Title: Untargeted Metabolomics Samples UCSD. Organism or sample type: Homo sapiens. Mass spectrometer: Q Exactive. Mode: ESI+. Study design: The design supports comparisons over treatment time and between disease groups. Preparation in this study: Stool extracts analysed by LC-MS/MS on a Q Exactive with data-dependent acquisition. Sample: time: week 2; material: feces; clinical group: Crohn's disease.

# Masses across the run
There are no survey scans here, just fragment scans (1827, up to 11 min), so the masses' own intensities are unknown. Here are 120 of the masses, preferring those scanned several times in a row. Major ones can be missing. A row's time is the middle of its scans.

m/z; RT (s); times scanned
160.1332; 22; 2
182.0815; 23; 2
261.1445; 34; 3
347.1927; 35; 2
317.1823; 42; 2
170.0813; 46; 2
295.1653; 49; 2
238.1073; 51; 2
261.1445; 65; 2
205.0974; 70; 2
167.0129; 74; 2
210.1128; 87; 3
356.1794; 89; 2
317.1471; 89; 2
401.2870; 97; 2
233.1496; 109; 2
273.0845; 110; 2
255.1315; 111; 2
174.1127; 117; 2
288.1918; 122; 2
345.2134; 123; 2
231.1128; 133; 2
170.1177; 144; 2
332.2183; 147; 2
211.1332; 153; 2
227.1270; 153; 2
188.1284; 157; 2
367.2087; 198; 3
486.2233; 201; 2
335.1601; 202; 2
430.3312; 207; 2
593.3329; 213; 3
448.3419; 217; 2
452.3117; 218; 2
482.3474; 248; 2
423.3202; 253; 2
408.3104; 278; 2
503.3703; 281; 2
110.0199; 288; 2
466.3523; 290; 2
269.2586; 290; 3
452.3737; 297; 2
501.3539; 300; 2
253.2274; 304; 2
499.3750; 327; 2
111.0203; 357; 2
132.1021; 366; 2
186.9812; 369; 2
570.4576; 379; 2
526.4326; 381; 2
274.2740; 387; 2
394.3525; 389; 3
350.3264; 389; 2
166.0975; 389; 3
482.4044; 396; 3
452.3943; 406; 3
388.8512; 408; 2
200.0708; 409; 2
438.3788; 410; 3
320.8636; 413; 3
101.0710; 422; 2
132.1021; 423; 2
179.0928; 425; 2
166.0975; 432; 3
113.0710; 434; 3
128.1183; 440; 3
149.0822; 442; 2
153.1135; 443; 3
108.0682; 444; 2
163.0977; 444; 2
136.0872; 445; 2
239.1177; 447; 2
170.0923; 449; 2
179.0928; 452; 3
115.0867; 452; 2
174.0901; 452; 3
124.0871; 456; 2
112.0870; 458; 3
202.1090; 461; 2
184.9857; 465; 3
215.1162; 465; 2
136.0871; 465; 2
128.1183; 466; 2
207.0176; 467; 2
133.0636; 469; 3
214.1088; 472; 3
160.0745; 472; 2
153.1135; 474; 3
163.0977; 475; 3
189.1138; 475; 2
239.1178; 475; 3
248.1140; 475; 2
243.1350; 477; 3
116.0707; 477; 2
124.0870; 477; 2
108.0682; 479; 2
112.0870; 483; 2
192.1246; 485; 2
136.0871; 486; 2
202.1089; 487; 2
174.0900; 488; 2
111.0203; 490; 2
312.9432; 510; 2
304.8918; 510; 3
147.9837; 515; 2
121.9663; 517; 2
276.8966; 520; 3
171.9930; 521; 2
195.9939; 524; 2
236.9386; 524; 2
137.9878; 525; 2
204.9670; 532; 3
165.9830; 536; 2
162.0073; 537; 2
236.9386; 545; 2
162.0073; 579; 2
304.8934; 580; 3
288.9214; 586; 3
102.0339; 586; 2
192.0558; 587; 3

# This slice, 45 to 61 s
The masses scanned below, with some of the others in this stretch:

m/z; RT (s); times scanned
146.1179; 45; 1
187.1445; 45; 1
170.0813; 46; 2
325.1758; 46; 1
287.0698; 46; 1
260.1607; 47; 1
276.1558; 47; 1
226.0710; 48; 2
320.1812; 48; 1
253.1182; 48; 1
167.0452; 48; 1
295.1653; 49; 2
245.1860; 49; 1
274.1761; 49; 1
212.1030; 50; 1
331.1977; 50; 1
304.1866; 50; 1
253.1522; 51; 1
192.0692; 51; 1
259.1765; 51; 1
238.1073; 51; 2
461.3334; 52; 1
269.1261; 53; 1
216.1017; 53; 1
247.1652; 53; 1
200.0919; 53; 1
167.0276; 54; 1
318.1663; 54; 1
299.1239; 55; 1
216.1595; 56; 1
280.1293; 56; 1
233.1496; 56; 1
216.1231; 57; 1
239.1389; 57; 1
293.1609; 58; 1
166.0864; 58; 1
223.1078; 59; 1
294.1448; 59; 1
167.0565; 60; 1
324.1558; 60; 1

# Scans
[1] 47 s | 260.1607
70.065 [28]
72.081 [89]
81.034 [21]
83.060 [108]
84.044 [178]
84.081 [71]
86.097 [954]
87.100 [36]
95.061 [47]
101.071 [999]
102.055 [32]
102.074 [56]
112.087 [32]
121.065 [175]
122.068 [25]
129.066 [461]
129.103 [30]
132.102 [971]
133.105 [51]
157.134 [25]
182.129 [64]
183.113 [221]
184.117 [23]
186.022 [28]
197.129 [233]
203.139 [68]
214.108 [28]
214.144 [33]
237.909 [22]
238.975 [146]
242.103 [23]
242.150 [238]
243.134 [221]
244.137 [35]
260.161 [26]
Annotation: Likely formula C11H21N3O4 ([M+H]+, ion C11H22N3O4+). Likely class: Carboxylic acids and derivatives.

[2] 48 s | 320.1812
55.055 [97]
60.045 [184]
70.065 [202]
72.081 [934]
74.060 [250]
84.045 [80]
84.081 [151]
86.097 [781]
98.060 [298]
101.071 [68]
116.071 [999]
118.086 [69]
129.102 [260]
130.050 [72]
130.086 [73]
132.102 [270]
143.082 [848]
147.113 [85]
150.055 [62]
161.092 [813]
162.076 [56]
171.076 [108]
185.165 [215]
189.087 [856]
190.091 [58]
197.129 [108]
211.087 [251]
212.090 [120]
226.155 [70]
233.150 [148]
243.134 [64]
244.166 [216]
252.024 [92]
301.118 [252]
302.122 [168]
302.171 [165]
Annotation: Likely formula C13H25N3O6 ([M+H]+, ion C13H26N3O6+). Likely class: Carboxylic acids and derivatives.
Chance of each structure for C13H25N3O6 [M+H]+:
Ser-Thr-Ile, CCC(C)C(NC(=O)C(NC(=O)C(N)CO)C(C)O)C(=O)O 0.11
Ser-Thr-Leu, CC(C)CC(NC(=O)C(NC(=O)C(N)CO)C(C)O)C(=O)O 0.09
something else 0.80

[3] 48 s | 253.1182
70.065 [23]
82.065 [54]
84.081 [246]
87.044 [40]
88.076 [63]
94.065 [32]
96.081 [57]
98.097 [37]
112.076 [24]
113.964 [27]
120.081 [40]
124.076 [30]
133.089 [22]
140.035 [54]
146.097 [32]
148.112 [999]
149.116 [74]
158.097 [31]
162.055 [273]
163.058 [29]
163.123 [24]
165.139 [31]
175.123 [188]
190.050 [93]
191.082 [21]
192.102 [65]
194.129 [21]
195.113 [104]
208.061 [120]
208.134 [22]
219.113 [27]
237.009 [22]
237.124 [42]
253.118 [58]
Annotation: Tentative composition C12H17N2O4+.

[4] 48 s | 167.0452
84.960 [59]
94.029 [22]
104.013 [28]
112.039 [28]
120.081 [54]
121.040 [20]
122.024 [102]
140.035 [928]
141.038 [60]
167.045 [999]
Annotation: Composition C7H7N2O3+; not identified further. Likely class: Pyridines and derivatives.

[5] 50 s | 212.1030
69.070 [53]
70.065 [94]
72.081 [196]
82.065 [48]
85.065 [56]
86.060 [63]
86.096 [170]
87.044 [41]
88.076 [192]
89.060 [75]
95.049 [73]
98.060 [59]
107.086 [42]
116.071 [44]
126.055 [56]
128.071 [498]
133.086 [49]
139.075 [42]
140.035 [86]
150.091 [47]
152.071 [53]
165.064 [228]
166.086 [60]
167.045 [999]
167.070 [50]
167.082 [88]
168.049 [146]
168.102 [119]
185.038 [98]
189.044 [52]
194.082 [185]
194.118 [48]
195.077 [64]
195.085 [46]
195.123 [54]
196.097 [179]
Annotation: Composition C9H14N3O3+; not identified further.
Chance of each structure for C9H10N2O3 [M+NH4]+:
4-Aminohippuric acid, Nc1ccc(C(=O)NCC(=O)O)cc1 0.15
something else 0.85

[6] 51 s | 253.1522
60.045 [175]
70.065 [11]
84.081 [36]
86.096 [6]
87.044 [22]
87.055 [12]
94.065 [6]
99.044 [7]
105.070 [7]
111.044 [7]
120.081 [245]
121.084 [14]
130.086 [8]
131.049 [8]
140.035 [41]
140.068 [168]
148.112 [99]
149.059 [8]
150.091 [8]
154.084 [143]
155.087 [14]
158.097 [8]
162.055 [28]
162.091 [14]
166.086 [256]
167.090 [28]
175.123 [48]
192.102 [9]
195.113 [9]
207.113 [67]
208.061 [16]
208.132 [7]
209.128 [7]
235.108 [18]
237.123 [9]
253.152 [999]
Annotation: Fragment formulas: 166.086 C9H12NO2+, 154.084 C6H13NNaO2+, 148.112 C10H14N+, 140.068 C5H11NNaO2+, 120.081 C8H10N+, 60.045 C2H6NO+. Likely formula C11H22N2O3 ([M+Na]+, ion C11H22N2NaO3+). Likely class: Carboxylic acids and derivatives.
Chance of each structure for C11H22N2O3 [M+Na]+:
ValylIsoleucine, CCC(C)C(NC(=O)C(N)C(C)C)C(=O)O 0.05
Valylleucine, CC(C)CC(NC(=O)C(N)C(C)C)C(=O)O 0.04
H-Ile-Val-OH, CCC(C)C(N)C(=O)NC(C(=O)O)C(C)C 0.03
Leucylvaline, CC(C)CC(N)C(=O)NC(C(=O)O)C(C)C 0.03
something else 0.85

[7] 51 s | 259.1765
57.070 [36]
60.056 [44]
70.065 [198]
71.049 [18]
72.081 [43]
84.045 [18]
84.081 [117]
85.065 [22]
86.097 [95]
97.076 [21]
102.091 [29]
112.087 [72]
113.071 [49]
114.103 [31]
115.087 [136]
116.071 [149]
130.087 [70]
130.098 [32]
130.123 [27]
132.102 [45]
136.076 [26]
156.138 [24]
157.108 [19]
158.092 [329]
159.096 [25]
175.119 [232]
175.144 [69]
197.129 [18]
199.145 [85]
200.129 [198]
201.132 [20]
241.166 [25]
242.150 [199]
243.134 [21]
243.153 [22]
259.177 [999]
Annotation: Assigned ions: 175.119 C6H15N4O2+, 158.092 C6H12N3O2+. [M+H]+, C11H22N4O3, CCCCC(=O)NC(CCCNC(=N)N)C(=O)O, Arg-C5:0 [level 2]

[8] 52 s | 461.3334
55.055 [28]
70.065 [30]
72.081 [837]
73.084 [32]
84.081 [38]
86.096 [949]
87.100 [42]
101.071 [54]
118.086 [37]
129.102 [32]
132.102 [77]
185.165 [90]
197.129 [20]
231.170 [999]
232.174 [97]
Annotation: Appears at about the same time as scan 6, and together they fit one molecule, C11H22N2O3, as [M+Na]+ there and [2M+H]+ here. So this ion is probably C22H45N4O6+.

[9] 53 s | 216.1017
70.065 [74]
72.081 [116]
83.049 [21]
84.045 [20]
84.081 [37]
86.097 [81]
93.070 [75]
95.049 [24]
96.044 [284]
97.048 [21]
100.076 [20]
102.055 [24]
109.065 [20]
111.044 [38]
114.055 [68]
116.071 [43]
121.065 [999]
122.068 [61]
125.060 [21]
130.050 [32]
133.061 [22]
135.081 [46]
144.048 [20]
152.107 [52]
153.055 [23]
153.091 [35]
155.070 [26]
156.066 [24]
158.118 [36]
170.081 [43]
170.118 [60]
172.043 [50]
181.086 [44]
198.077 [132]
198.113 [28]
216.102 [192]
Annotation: Peaks explained: 121.065 C8H9O+, 96.044 C5H6NO+. Composition C13H14NO2+; not identified further.

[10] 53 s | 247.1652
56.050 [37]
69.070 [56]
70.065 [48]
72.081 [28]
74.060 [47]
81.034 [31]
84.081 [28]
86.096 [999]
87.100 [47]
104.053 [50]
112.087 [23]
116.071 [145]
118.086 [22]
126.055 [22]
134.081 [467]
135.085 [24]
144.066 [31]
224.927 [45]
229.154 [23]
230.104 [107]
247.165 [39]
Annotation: Composition C11H23N2O4+; not identified further.

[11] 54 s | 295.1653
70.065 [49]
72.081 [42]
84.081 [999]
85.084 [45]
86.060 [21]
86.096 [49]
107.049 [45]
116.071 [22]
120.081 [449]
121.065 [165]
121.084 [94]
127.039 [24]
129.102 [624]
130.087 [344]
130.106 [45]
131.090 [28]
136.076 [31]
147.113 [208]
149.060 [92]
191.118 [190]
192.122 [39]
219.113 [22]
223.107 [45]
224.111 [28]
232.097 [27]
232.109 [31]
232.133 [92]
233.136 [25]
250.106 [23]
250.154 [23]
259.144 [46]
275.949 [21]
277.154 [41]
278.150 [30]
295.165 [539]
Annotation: Fragment formulas: 130.087 C6H12NO2+, 129.102 C6H13N2O+, 84.081 C5H10N+. Level 3: related to the [M+H]+ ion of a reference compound, NCCCCC(NC(=O)Cc1ccccc1)C(=O)O, with +CH2O (+30.0106 Da). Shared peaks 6, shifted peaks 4. Likely C15H22N2O4, observed as [M+H]+. The formula is firmer than the structure.

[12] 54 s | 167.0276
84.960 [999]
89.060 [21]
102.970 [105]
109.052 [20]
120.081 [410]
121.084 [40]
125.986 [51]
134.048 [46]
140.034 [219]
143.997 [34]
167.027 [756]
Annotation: Unassigned.

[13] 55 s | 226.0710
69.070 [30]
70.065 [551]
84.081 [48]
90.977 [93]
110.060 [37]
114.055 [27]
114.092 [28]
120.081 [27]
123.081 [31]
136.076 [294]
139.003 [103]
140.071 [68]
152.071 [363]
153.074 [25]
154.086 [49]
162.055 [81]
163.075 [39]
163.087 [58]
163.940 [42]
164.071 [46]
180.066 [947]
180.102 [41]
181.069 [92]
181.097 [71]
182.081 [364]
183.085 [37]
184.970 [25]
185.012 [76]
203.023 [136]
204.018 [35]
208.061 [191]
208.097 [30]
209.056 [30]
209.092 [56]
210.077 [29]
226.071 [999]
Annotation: Likely formula C10H11NO5 ([M+H]+, ion C10H12NO5+).

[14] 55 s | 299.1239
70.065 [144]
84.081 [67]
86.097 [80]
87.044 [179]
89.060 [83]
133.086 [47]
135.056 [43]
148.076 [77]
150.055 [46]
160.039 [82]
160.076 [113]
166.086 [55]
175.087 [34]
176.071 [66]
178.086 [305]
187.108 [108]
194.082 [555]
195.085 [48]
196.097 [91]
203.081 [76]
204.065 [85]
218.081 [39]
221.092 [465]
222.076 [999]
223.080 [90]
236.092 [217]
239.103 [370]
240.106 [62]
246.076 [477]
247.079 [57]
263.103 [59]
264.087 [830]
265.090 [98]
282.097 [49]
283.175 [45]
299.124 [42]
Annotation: Composition C13H19N2O6+; not identified further.

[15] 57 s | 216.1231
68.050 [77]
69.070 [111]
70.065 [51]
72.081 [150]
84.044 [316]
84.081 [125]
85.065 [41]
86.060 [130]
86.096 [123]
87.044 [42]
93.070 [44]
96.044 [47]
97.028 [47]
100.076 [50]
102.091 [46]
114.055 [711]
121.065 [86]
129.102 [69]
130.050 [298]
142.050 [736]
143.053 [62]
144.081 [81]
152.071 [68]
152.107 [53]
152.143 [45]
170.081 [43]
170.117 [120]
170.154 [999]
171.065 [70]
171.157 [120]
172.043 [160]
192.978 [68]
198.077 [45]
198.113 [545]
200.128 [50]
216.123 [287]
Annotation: Losses from the precursor: H2O to 198.113, CH2O2 to 170.117, C5H8O4 to 84.081. Likely formula C10H17NO4 ([M+H]+, ion C10H18NO4+).
Chance of each structure for C10H17NO4 [M+H]+:
CC(C)(O)CCN1C(=O)CCC1C(=O)O 0.42
something else 0.58

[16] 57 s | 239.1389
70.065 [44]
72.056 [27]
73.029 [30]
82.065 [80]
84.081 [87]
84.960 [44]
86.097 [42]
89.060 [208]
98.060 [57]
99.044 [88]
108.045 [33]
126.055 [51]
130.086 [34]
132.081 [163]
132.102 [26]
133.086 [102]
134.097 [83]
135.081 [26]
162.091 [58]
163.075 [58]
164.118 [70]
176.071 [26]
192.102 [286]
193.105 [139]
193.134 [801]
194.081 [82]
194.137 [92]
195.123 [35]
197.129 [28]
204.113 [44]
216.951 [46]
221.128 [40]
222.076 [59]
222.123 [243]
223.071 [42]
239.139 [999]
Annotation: Assigned ions: 193.134 C11H17N2O+, 192.102 C11H14NO2+, 132.081 C9H10N+, 99.044 C5H7O2+. Composition C12H19N2O3+; not identified further.

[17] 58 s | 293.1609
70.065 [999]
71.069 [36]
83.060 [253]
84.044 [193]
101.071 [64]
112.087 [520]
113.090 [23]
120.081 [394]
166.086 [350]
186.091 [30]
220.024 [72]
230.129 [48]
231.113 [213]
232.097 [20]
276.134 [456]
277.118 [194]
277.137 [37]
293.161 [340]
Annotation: C14H21N4O3+ fits the precursor's mass; [M+H]+ of C14H20N4O3. Structure not assigned.

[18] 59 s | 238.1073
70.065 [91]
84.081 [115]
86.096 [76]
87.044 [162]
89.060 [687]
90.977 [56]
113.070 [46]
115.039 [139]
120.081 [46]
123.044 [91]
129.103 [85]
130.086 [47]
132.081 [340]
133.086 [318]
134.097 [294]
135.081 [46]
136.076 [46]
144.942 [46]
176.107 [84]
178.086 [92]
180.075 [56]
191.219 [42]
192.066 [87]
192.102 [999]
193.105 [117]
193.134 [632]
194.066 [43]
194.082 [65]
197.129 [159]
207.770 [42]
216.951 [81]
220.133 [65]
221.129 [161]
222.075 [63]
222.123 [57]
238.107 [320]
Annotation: Likely formula C12H15NO4 ([M+H]+, ion C12H16NO4+). Likely class: Carboxylic acids and derivatives.

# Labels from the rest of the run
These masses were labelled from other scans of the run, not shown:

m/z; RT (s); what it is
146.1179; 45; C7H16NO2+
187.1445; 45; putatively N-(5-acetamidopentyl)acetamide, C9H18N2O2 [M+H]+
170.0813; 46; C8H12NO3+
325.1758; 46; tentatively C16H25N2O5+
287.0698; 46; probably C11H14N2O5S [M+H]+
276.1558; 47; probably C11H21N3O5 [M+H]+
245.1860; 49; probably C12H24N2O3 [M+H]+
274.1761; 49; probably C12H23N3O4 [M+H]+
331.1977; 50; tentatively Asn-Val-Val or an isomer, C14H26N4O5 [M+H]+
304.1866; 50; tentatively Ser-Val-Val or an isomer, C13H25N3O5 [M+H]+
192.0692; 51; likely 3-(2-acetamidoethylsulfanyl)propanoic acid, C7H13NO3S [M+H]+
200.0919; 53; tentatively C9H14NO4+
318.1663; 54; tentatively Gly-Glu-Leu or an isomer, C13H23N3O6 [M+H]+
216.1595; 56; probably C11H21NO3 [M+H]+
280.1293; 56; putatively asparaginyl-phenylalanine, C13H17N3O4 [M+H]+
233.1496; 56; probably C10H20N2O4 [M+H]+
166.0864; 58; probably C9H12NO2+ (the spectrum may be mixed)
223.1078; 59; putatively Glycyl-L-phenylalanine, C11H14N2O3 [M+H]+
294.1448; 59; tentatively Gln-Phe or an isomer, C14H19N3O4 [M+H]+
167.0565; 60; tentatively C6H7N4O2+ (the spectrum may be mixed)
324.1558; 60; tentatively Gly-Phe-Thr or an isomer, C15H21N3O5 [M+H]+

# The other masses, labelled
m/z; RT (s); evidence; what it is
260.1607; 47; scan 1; probably C11H21N3O4 [M+H]+
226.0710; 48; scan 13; probably C10H11NO5 [M+H]+
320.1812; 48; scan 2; probably C13H25N3O6 [M+H]+
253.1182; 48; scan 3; tentatively C12H17N2O4+
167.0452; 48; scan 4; C7H7N2O3+
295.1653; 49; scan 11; probably C15H22N2O4 [M+H]+
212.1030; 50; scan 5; C9H14N3O3+
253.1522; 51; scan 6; probably C11H22N2O3 [M+Na]+
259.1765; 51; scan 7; putatively Arg-C5:0, C11H22N4O3 [M+H]+
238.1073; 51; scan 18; probably C12H15NO4 [M+H]+
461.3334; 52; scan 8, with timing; probably [2M+H]+ of the molecule that gives 253.1522 (C11H22N2O3)
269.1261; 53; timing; probably [M+K]+ of the molecule that gives 253.1522 (C11H22N2O3)
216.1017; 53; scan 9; C13H14NO2+
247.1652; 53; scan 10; C11H23N2O4+
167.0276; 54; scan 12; unknown
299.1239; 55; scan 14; C13H19N2O6+
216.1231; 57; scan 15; probably C10H17NO4 [M+H]+
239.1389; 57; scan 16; C12H19N2O3+
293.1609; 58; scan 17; probably C14H20N4O3 [M+H]+

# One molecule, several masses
- At 51 s, 3 masses probably come from one molecule, C11H22N2O3: 253.1522 [M+Na]+, 269.1261 [M+K]+ and 461.3334 [2M+H]+.